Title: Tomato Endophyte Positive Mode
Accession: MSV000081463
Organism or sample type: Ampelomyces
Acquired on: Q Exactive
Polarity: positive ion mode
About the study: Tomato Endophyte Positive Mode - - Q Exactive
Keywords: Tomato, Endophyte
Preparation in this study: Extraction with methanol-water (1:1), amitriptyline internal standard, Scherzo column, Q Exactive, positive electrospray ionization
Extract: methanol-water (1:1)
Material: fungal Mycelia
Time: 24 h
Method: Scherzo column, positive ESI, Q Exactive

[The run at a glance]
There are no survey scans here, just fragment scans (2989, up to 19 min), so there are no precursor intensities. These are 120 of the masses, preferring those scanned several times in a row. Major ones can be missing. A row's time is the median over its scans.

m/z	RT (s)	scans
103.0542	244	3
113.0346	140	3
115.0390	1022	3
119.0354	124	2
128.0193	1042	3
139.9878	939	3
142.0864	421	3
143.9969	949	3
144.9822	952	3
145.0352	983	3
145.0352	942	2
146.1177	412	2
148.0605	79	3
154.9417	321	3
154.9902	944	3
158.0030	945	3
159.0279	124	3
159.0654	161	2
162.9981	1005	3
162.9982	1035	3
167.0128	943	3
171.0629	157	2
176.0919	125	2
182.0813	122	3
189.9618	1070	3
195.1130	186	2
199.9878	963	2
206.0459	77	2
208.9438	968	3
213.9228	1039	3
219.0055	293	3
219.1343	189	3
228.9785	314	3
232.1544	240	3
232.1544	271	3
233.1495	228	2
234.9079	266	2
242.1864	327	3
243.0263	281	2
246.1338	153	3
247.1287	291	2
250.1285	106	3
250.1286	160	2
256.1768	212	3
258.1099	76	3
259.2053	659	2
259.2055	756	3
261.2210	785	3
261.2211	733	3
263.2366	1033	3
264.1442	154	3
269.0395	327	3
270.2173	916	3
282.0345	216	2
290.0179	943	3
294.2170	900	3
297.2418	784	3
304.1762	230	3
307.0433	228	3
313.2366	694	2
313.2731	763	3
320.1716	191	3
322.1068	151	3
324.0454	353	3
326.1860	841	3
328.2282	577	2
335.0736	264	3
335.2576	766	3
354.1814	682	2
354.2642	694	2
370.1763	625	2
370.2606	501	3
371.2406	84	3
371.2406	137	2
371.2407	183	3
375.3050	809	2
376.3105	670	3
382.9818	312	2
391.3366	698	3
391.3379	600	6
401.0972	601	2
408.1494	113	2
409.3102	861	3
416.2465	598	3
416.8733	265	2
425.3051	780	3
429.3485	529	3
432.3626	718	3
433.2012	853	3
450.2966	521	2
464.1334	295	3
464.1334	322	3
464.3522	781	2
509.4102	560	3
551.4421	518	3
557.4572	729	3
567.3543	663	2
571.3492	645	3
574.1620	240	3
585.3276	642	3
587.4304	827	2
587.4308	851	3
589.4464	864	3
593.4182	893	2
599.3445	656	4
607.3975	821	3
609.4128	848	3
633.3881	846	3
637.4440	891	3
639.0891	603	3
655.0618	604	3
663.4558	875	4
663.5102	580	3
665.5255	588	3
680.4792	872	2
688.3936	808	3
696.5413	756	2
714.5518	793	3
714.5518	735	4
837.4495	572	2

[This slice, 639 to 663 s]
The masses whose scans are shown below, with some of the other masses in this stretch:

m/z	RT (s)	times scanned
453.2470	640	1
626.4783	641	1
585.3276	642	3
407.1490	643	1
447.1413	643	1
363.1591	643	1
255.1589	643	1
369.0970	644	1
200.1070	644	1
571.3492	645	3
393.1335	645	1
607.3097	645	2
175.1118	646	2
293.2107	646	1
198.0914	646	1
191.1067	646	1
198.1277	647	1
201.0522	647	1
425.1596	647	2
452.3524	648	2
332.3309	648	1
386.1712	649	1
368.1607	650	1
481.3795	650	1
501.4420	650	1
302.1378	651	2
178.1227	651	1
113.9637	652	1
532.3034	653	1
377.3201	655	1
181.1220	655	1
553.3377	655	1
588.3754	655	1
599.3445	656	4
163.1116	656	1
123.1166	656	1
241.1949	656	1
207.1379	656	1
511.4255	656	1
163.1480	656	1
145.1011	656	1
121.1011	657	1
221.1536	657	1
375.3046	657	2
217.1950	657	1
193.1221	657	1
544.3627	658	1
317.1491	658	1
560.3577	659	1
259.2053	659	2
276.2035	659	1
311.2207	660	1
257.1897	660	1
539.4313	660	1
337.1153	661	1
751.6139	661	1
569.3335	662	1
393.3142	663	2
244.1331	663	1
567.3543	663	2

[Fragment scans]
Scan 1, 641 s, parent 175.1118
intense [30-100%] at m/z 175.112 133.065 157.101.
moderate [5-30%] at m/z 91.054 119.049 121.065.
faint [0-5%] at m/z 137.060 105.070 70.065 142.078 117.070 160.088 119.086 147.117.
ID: Precursor loses H2O to 157.101, C3H6 to 133.065, C4H8 to 119.049. Fragments with one fitting formula: 157.101 C12H13+, 147.117 C11H15+, 121.065 C8H9O+, 119.086 C9H11+, 117.070 C9H9+, 105.070 C8H9+, 91.054 C7H7+. No formula scored well. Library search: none.

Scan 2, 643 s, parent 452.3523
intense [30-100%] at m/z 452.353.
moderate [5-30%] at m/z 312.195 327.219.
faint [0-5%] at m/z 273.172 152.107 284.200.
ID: Formula only (level 4): ion C30H46NO2+; adduct uncertain.
Fragment ions: 152.107 = C9H14NO+; 273.172 = C17H23NO2+•; 284.200 = C19H26NO+ loss of C11H20O; 312.195 = C20H26NO2+ loss of C10H20; 327.219 = C21H29NO2+•; 452.353 = C30H46NO2+ precursor

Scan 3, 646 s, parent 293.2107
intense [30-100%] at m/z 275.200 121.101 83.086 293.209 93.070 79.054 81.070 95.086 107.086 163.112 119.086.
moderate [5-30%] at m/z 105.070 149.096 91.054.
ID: [M+H-2H2O]+ of FA 18:2;O3, C18H32O5; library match, given at the level the spectrum supports.
Fragment ions: 79.054 = C6H7+; 81.070 = C6H9+; 83.086 = C6H11+; 91.054 = C7H7+; 93.070 = C7H9+; 95.086 = C7H11+ loss of C11H18O3; 105.070 = C8H9+ loss of C10H20O3; 107.086 = C8H11+ loss of C10H18O3; 119.086 = C9H11+ loss of C9H18O3; 121.101 = C9H13+ loss of C9H16O3; 149.096 = C10H13O+ loss of C8H16O2; 163.112 = C11H15O+ loss of C7H14O2; 275.200 = C18H27O2+ loss of H2O; 293.209 = C18H29O3+ precursor

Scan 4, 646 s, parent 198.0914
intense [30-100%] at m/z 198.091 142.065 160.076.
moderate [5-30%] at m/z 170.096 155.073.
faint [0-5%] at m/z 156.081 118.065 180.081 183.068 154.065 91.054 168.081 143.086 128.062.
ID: Ion C13H12NO+, likely [M+H]+ of C13H11NO; structure open. (p = 0.81). Class: Quinolines and derivatives.
Fragment ions: 91.054 = C7H7+ loss of C6H5NO; 118.065 = C8H8N+ loss of C5H4O; 142.065 = C10H8N+ loss of C3H4O; 143.086 = C11H11+ loss of C2HNO; 154.065 = C11H8N+ loss of C2H4O; 155.073 = C11H9N+•; 156.081 = C11H10N+ loss of C2H2O; 160.076 = C10H10NO+ loss of C3H2; 168.081 = C12H10N+ loss of CH2O; 170.096 = C12H12N+ loss of CO; 180.081 = C13H10N+ loss of H2O; 198.091 = C13H12NO+ precursor

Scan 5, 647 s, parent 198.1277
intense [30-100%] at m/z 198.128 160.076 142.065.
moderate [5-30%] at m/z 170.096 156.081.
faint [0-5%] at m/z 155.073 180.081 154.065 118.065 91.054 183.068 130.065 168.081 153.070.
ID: The ion is C14H16N+. (p = 0.99).
Fragment ions: 91.054 = C7H7+ loss of C7H9N; 118.065 = C8H8N+ loss of C6H8; 130.065 = C9H8N+ loss of C5H8; 142.065 = C10H8N+ loss of C4H8; 153.070 = C12H9+ loss of C2H7N; 154.065 = C11H8N+ loss of C3H8; 155.073 = C11H9N+•; 156.081 = C11H10N+ loss of C3H6; 168.081 = C12H10N+ loss of C2H6; 170.096 = C12H12N+ loss of C2H4; 198.128 = C14H16N+ precursor

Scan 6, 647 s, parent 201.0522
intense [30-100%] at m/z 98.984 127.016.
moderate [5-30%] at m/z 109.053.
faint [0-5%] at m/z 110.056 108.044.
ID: Ion C5H14O6P+, likely [M+H]+ of C5H13O6P; structure open. (p = 0.98).
Fragment ions: 98.984 = H4O4P+ loss of C5H10O2; 127.016 = C2H8O4P+ loss of C3H6O2
Chance of each structure for C5H13O6P [M+H]+: 2,3-dihydroxypropyl ethyl hydrogen phosphate, CCOP(=O)(O)OCC(O)CO 22%; 1,3-dihydroxypropan-2-yl ethyl hydrogen phosphate, CCOP(=O)(O)OC(CO)CO 19%; other 59%

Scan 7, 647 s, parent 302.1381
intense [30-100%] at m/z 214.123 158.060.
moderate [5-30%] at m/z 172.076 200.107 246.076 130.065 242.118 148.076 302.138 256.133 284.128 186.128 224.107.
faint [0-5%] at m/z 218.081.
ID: Ion C17H20NO4+, likely [M+H]+ of C17H19NO4; structure open. (p = 0.82).
Fragment ions: 130.065 = C9H8N+ loss of C8H12O4; 148.076 = C9H10NO+ loss of C8H10O3; 158.060 = C10H8NO+ loss of C7H12O3; 172.076 = C11H10NO+ loss of C6H10O3; 186.128 = C13H16N+ loss of C4H4O4; 200.107 = C13H14NO+ loss of C4H6O3; 214.123 = C14H16NO+ loss of C3H4O3; 218.081 = C12H12NO3+ loss of C5H8O; 224.107 = C15H14NO+ loss of C2H6O3; 242.118 = C15H16NO2+ loss of C2H4O2; 246.076 = C13H12NO4+ loss of C4H8; 256.133 = C16H18NO2+ loss of CH2O2; 284.128 = C17H18NO3+ loss of H2O; 302.138 = C17H20NO4+ precursor

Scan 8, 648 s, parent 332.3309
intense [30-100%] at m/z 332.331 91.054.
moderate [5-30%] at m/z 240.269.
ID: Tentatively Benzyl-dimethyl-tetradecylammonium, CCCCCCCCCCCCCC[N+](C)(C)Cc1ccccc1 or a related isomer (C23H42N, [M]+). (p = 0.65).
Fragment ions: 91.054 = C7H7+; 240.269 = C16H34N+ loss of C7H8; 332.331 = C23H42N+ precursor

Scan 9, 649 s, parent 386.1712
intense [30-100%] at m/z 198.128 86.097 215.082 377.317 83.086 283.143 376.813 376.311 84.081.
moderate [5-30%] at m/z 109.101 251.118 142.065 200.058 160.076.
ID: The ion is C20H24N3O5+. Another ion of the same compound would help confirm this. (p = 0.93).
Fragment ions: 83.086 = C6H11+; 84.081 = C5H10N+; 86.097 = C5H12N+; 109.101 = C8H13+; 142.065 = C10H8N+; 160.076 = C10H10NO+; 198.128 = C14H16N+ loss of C6H8N2O5; 200.058 = C11H8N2O2+•; 215.082 = C12H11N2O2+ loss of C8H13NO3; 251.118 = C16H15N2O+ loss of C4H9NO4; 283.143 = C17H19N2O2+ loss of C3H5NO3

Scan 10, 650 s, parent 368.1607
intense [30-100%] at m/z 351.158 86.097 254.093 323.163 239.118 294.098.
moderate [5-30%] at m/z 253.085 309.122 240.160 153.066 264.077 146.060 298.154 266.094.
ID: Ion C20H22N3O4+, likely [M+H]+ of C20H21N3O4; structure open. (p = 0.76).
Fragment ions: 86.097 = C5H12N+; 146.060 = C9H8NO+; 153.066 = C7H9N2O2+; 239.118 = C15H15N2O+ loss of C5H7NO3; 253.085 = C14H11N3O2+•; 254.093 = C14H12N3O2+ loss of C6H10O2; 264.077 = C15H10N3O2+ loss of C5H12O2; 298.154 = C17H20N3O2+ loss of C3H2O2; 309.122 = C18H17N2O3+ loss of C2H5NO; 323.163 = C19H21N3O2+•; 351.158 = C20H21N3O3+•

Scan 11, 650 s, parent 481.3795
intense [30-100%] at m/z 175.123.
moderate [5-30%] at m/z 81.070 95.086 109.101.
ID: Tentative formulas, best first: C31H49N2O2+, score 0.57. Top candidate: [M+H]+ of C31H48N2O2. Assuming C31H49N2O2+: fragments: 175.123 C11H15N2+, 109.101 C8H13+, 95.086 C7H11+, 81.070 C6H9+. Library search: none.

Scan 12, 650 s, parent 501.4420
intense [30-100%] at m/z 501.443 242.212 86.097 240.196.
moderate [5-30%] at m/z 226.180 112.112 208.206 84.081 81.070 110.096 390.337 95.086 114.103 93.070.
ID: Tentative formulas, best first: C32H57N2O2+, score 0.62. Top candidate: [M+H]+ of C32H56N2O2. Assuming C32H57N2O2+: fragment formulas: 390.337 C25H44NO2+, 242.212 C14H28NO2+, 240.196 C14H26NO2+, 226.180 C13H24NO2+, 208.206 C14H26N+, 112.112 C7H14N+, 110.096 C7H12N+, 95.086 C7H11+, 93.070 C7H9+, 86.097 C5H12N+, 84.081 C5H10N+, 81.070 C6H9+. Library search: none.

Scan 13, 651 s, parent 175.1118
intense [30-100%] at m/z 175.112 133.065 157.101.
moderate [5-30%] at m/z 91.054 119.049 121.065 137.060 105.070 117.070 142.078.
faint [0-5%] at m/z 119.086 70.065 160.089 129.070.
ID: The ion is C12H15O+. (p = 1.00).
Fragment ions: 91.054 = C7H7+ loss of C5H8O; 105.070 = C8H9+ loss of C4H6O; 117.070 = C9H9+ loss of C3H6O; 119.049 = C8H7O+ loss of C4H8; 119.086 = C9H11+ loss of C3H4O; 121.065 = C8H9O+ loss of C4H6; 129.070 = C10H9+ loss of C2H6O; 133.065 = C9H9O+ loss of C3H6; 142.078 = C11H10+•; 157.101 = C12H13+ loss of H2O; 175.112 = C12H15O+ precursor

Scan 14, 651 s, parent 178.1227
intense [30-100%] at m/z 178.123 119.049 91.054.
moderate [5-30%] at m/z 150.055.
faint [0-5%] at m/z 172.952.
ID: The ion is C11H16NO+. (p = 1.00).
Fragment ions: 91.054 = C7H7+ loss of C4H9NO; 119.049 = C8H7O+ loss of C3H9N; 178.123 = C11H16NO+ precursor
Chance of each structure for C11H16NO [M]+: [(E)-2-(4-hydroxyphenyl)ethenyl]-trimethylazanium, C[N+](C)(C)C=Cc1ccc(O)cc1 12%; trimethyl(phenacyl)azanium, C[N+](C)(C)CC(=O)c1ccccc1 10%; trimethyl-(4-methylbenzoyl)azanium, Cc1ccc(C(=O)[N+](C)(C)C)cc1 6%; (2-formylphenyl)methyl-trimethylazanium, C[N+](C)(C)Cc1ccccc1C=O 5%; other 67%

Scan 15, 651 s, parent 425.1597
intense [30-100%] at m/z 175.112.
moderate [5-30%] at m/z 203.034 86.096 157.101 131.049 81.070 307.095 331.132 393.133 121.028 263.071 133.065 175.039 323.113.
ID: Precursor loses CH4O to 393.133. Fragments with one fitting formula: 157.101 C12H13+, 86.096 C5H12N+, 81.070 C6H9+. No formula scored well. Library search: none.

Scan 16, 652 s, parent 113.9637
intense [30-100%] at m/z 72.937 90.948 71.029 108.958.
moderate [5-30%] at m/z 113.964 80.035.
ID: Likely iron adduct ion: FeC2H4NO+. (p = 0.97)

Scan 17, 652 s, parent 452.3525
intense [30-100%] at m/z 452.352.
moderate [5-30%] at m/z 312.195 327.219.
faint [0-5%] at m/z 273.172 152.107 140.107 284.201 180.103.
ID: Level 4: C30H46NO2+.
Fragment ions: 140.107 = C8H14NO+; 152.107 = C9H14NO+; 180.103 = C10H14NO2+; 273.172 = C17H23NO2+•; 284.201 = C19H26NO+ loss of C11H20O; 312.195 = C20H26NO2+ loss of C10H20; 327.219 = C21H29NO2+•; 452.352 = C30H46NO2+ precursor

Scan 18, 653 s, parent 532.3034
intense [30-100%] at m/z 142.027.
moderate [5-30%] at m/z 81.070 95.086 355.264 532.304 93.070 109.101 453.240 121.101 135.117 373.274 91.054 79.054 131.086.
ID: Ion C26H47NO8P+, likely [M+H]+ of C26H46NO8P; structure open. (p = 0.82).
Fragment ions: 79.054 = C6H7+; 81.070 = C6H9+; 91.054 = C7H7+; 93.070 = C7H9+; 95.086 = C7H11+; 109.101 = C8H13+; 121.101 = C9H13+; 131.086 = C10H11+; 135.117 = C10H15+; 142.027 = C2H9NO4P+; 355.264 = C24H35O2+; 373.274 = C24H37O3+; 453.240 = C24H38O6P+; 532.304 = C26H47NO8P+ precursor
Chance of each structure: CC1CCCC=CCCCCCCCCC(O)CC2OC2C(OP(=O)(O)OCCN)CC=CC(=O)O1 as [M+H]+ (in silico) 10%; JBIR-19, CC1CCCC=CCCCCCCCCC(O)C(O)C2OC2C(OP(=O)(O)OCCN)CCCC(=O)O1 as [M+H-H2O]+ 4%; CC1CCCC=CCCCCCCCCCC(O)C2OC2C(OP(=O)(O)OCCN)CC=CC(=O)O1 as [M+H]+ (in silico) 3%; other 83%

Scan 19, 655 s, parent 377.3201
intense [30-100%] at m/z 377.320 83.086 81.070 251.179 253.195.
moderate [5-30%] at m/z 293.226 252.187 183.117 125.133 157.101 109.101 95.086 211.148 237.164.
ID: Fragments with one fitting formula: 157.101 C12H13+, 125.133 C9H17+, 109.101 C8H13+, 95.086 C7H11+, 83.086 C6H11+, 81.070 C6H9+. No formula scored well. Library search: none.

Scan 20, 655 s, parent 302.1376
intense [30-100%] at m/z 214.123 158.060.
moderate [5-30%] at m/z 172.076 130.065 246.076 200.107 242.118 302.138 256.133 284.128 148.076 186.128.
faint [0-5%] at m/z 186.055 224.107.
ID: Ion C17H20NO4+, likely [M+H]+ of C17H19NO4; structure open. (p = 0.82).
Fragment ions: 130.065 = C9H8N+ loss of C8H12O4; 148.076 = C9H10NO+ loss of C8H10O3; 158.060 = C10H8NO+ loss of C7H12O3; 172.076 = C11H10NO+ loss of C6H10O3; 186.055 = C11H8NO2+ loss of C6H12O2; 186.128 = C13H16N+ loss of C4H4O4; 200.107 = C13H14NO+ loss of C4H6O3; 214.123 = C14H16NO+ loss of C3H4O3; 224.107 = C15H14NO+ loss of C2H6O3; 242.118 = C15H16NO2+ loss of C2H4O2; 246.076 = C13H12NO4+ loss of C4H8; 256.133 = C16H18NO2+ loss of CH2O2; 284.128 = C17H18NO3+ loss of H2O; 302.138 = C17H20NO4+ precursor

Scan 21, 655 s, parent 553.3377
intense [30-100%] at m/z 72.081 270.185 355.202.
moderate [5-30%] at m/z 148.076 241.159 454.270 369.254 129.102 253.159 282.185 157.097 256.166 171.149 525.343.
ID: Fragments with one fitting formula: 171.149 C9H19N2O+, 157.097 C7H13N2O2+, 129.102 C6H13N2O+, 72.081 C4H10N+. No formula scored well. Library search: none.

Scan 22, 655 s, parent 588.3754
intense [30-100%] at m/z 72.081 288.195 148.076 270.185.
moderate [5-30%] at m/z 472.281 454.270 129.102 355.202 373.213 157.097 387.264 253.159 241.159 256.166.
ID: Fragments with one fitting formula: 157.097 C7H13N2O2+, 129.102 C6H13N2O+, 72.081 C4H10N+. Tentative formulas, best first: C31H50N5O6+, score 0.49. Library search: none.

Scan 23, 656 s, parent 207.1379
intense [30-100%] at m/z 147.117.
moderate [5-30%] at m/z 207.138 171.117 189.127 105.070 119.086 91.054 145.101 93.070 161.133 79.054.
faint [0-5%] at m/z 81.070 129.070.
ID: The ion is C13H19O2+. (p = 1.00).
Fragment ions: 79.054 = C6H7+ loss of C7H12O2; 81.070 = C6H9+ loss of C7H10O2; 91.054 = C7H7+ loss of C6H12O2; 93.070 = C7H9+ loss of C6H10O2; 105.070 = C8H9+ loss of C5H10O2; 119.086 = C9H11+ loss of C4H8O2; 129.070 = C10H9+; 145.101 = C11H13+ loss of C2H6O2; 147.117 = C11H15+ loss of C2H4O2; 161.133 = C12H17+ loss of CH2O2; 171.117 = C13H15+ loss of 2 H2O; 189.127 = C13H17O+ loss of H2O; 207.138 = C13H19O2+ precursor

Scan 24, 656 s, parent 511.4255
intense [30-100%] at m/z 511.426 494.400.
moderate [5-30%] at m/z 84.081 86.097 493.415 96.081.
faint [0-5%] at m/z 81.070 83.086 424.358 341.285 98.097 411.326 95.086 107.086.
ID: Ion C33H55N2O2+, likely [M+H]+ of C33H54N2O2; structure open. (p = 0.82).
Fragment ions: 81.070 = C6H9+; 83.086 = C6H11+; 84.081 = C5H10N+; 86.097 = C5H12N+; 95.086 = C7H11+; 96.081 = C6H10N+; 98.097 = C6H12N+; 107.086 = C8H11+; 341.285 = C24H37O+ loss of C9H18N2O; 411.326 = C28H43O2+ loss of C5H12N2; 424.358 = C29H46NO+ loss of C4H9NO; 493.415 = C33H53N2O+ loss of H2O; 494.400 = C33H52NO2+ loss of NH3; 511.426 = C33H55N2O2+ precursor

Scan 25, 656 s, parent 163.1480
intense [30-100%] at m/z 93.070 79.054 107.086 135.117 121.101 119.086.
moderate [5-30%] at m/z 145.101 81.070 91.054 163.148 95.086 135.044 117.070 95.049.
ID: The ion is C12H19+. (p = 1.00).
Fragment ions: 79.054 = C6H7+ loss of C6H12; 81.070 = C6H9+ loss of C6H10; 91.054 = C7H7+ loss of C5H12; 93.070 = C7H9+ loss of C5H10; 95.086 = C7H11+ loss of C5H8; 107.086 = C8H11+ loss of C4H8; 119.086 = C9H11+ loss of C3H8; 121.101 = C9H13+ loss of C3H6; 135.117 = C10H15+ loss of C2H4; 163.148 = C12H19+ precursor

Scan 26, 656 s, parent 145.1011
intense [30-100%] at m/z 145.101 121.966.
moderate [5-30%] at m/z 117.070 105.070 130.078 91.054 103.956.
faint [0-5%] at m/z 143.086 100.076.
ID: The ion is C11H13+.

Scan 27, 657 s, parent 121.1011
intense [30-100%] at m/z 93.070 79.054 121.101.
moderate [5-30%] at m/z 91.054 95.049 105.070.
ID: The ion is C9H13+. (p = 1.00).
Fragment ions: 79.054 = C6H7+ loss of C3H6; 91.054 = C7H7+ loss of C2H6; 93.070 = C7H9+ loss of C2H4; 105.070 = C8H9+ loss of CH4; 121.101 = C9H13+ precursor

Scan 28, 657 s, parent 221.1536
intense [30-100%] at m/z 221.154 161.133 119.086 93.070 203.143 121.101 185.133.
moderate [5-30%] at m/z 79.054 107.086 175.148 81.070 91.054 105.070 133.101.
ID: The ion is C14H21O2+. (p = 1.00).
Fragment ions: 79.054 = C6H7+ loss of C8H14O2; 81.070 = C6H9+ loss of C8H12O2; 91.054 = C7H7+ loss of C7H14O2; 93.070 = C7H9+ loss of C7H12O2; 105.070 = C8H9+ loss of C6H12O2; 107.086 = C8H11+ loss of C6H10O2; 119.086 = C9H11+ loss of C5H10O2; 121.101 = C9H13+ loss of C5H8O2; 133.101 = C10H13+ loss of C4H8O2; 161.133 = C12H17+ loss of C2H4O2; 175.148 = C13H19+ loss of CH2O2; 185.133 = C14H17+ loss of 2 H2O; 203.143 = C14H19O+ loss of H2O; 221.154 = C14H21O2+ precursor

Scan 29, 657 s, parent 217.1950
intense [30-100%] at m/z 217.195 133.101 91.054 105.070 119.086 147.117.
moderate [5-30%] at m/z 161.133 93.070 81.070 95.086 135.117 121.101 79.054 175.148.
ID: The ion is C16H25+. (p = 0.99).
Fragment ions: 79.054 = C6H7+ loss of C10H18; 81.070 = C6H9+ loss of C10H16; 91.054 = C7H7+ loss of C9H18; 93.070 = C7H9+ loss of C9H16; 95.086 = C7H11+ loss of C9H14; 105.070 = C8H9+ loss of C8H16; 119.086 = C9H11+ loss of C7H14; 121.101 = C9H13+ loss of C7H12; 133.101 = C10H13+ loss of C6H12; 135.117 = C10H15+ loss of C6H10; 147.117 = C11H15+ loss of C5H10; 161.133 = C12H17+ loss of C4H8; 175.148 = C13H19+ loss of C3H6; 217.195 = C16H25+ precursor

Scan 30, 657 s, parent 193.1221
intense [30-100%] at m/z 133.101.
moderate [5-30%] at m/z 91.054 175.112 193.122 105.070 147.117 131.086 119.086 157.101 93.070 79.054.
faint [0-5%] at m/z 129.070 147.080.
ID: The ion is C12H17O2+. (p = 1.00).
Fragment ions: 79.054 = C6H7+ loss of C6H10O2; 91.054 = C7H7+ loss of C5H10O2; 93.070 = C7H9+ loss of C5H8O2; 105.070 = C8H9+ loss of C4H8O2; 119.086 = C9H11+ loss of C3H6O2; 129.070 = C10H9+; 131.086 = C10H11+ loss of C2H6O2; 133.101 = C10H13+ loss of C2H4O2; 147.080 = C10H11O+ loss of C2H6O; 147.117 = C11H15+ loss of CH2O2; 157.101 = C12H13+ loss of 2 H2O; 175.112 = C12H15O+ loss of H2O; 193.122 = C12H17O2+ precursor

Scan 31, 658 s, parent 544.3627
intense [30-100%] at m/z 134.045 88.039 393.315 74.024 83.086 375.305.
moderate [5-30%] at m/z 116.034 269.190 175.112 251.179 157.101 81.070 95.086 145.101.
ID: Ion formula probably C32H50NO6+. (p = 0.53).
Fragment ions: 74.024 = C2H4NO2+; 81.070 = C6H9+; 83.086 = C6H11+; 88.039 = C3H6NO2+; 95.086 = C7H11+; 116.034 = C4H6NO3+; 134.045 = C4H8NO4+; 145.101 = C11H13+; 157.101 = C12H13+; 175.112 = C12H15O+; 251.179 = C19H23+; 269.190 = C19H25O+; 375.305 = C28H39+ loss of C4H11NO6; 393.315 = C28H41O+ loss of C4H9NO5

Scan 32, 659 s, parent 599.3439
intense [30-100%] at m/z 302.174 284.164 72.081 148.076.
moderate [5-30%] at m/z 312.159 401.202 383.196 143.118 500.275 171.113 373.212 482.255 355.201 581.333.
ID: Precursor loses H2O to 581.333. Fragments with one fitting formula: 171.113 C8H15N2O2+, 143.118 C7H15N2O+, 72.081 C4H10N+. Tentative formulas, best first: C32H47N4O7+, score 0.29. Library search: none.

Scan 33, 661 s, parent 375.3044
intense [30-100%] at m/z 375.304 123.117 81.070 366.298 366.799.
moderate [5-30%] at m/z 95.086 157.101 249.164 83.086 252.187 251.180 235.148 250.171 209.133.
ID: Fragments with one fitting formula: 157.101 C12H13+, 123.117 C9H15+, 95.086 C7H11+, 83.086 C6H11+, 81.070 C6H9+. No formula scored well. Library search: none.

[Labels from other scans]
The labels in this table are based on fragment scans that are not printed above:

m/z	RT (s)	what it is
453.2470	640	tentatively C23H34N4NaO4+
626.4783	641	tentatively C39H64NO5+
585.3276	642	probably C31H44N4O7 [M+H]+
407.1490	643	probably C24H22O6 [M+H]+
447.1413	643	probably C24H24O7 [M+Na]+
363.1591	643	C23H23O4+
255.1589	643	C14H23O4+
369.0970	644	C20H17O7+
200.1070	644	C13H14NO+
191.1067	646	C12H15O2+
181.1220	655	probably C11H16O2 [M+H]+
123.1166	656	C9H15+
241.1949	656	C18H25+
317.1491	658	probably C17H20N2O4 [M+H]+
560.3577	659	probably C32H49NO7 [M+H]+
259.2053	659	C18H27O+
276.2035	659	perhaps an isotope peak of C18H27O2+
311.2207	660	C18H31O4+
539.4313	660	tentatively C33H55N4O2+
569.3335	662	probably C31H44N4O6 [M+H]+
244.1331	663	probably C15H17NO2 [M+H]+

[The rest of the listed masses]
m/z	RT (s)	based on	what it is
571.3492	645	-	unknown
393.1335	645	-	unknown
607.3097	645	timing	probably [M+Na]+ of the molecule that gives 585.3276 (C31H44N4O7)
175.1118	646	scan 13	C12H15O+
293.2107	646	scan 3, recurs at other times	putatively FA 18:2;O3, C18H32O5 [M+H-2H2O]+ (perhaps background, or a peak's tail)
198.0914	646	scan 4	probably C13H11NO [M+H]+
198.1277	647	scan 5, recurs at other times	C14H16N+ (perhaps background, or a peak's tail)
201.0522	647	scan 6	probably C5H13O6P [M+H]+
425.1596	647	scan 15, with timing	probably [M+H]+ of the molecule that gives 447.1413 (C24H24O7)
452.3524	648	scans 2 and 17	C30H46NO2+
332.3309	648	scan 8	tentatively Benzyl-dimethyl-tetradecylammonium or an isomer, C23H42N [M]+, usually a lab contaminant
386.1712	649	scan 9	probably C20H24N3O5+
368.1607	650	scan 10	probably C20H21N3O4 [M+H]+
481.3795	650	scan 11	unknown
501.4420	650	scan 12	unknown
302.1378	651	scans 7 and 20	probably C17H19NO4 [M+H]+
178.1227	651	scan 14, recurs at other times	C11H16NO+ (perhaps background, or a peak's tail)
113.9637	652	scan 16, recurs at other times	probably an iron adduct ion (perhaps background, or a peak's tail)
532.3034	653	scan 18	probably C26H46NO8P [M+H]+
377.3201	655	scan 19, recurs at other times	unknown (perhaps background, or a peak's tail)
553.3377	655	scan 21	unknown
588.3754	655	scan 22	unknown
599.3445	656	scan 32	unknown
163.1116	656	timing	probably [M+H-H2O]+ of the molecule that gives 181.1220 (C11H16O2)
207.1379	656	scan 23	C13H19O2+
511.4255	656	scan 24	probably C33H54N2O2 [M+H]+
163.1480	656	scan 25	C12H19+
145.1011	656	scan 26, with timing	probably [M+H-2H2O]+ of the molecule that gives 181.1220 (C11H16O2)
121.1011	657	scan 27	C9H13+
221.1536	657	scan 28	C14H21O2+
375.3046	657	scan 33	unknown
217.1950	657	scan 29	C16H25+
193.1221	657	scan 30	C12H17O2+
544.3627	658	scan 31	tentatively C32H50NO6+
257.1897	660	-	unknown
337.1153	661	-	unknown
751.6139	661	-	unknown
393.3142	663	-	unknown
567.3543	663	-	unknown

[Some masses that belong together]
- At 642 s, 2 masses probably come from one molecule, C31H44N4O7: 585.3276 [M+H]+ and 607.3097 [M+Na]+.
- At 643 s, 2 masses probably come from one molecule, C24H24O7: 447.1413 [M+Na]+ and 425.1596 [M+H]+.
- At 655 s, 3 masses probably come from one molecule, C11H16O2: 181.1220 [M+H]+, 163.1116 [M+H-H2O]+ and 145.1011 [M+H-2H2O]+.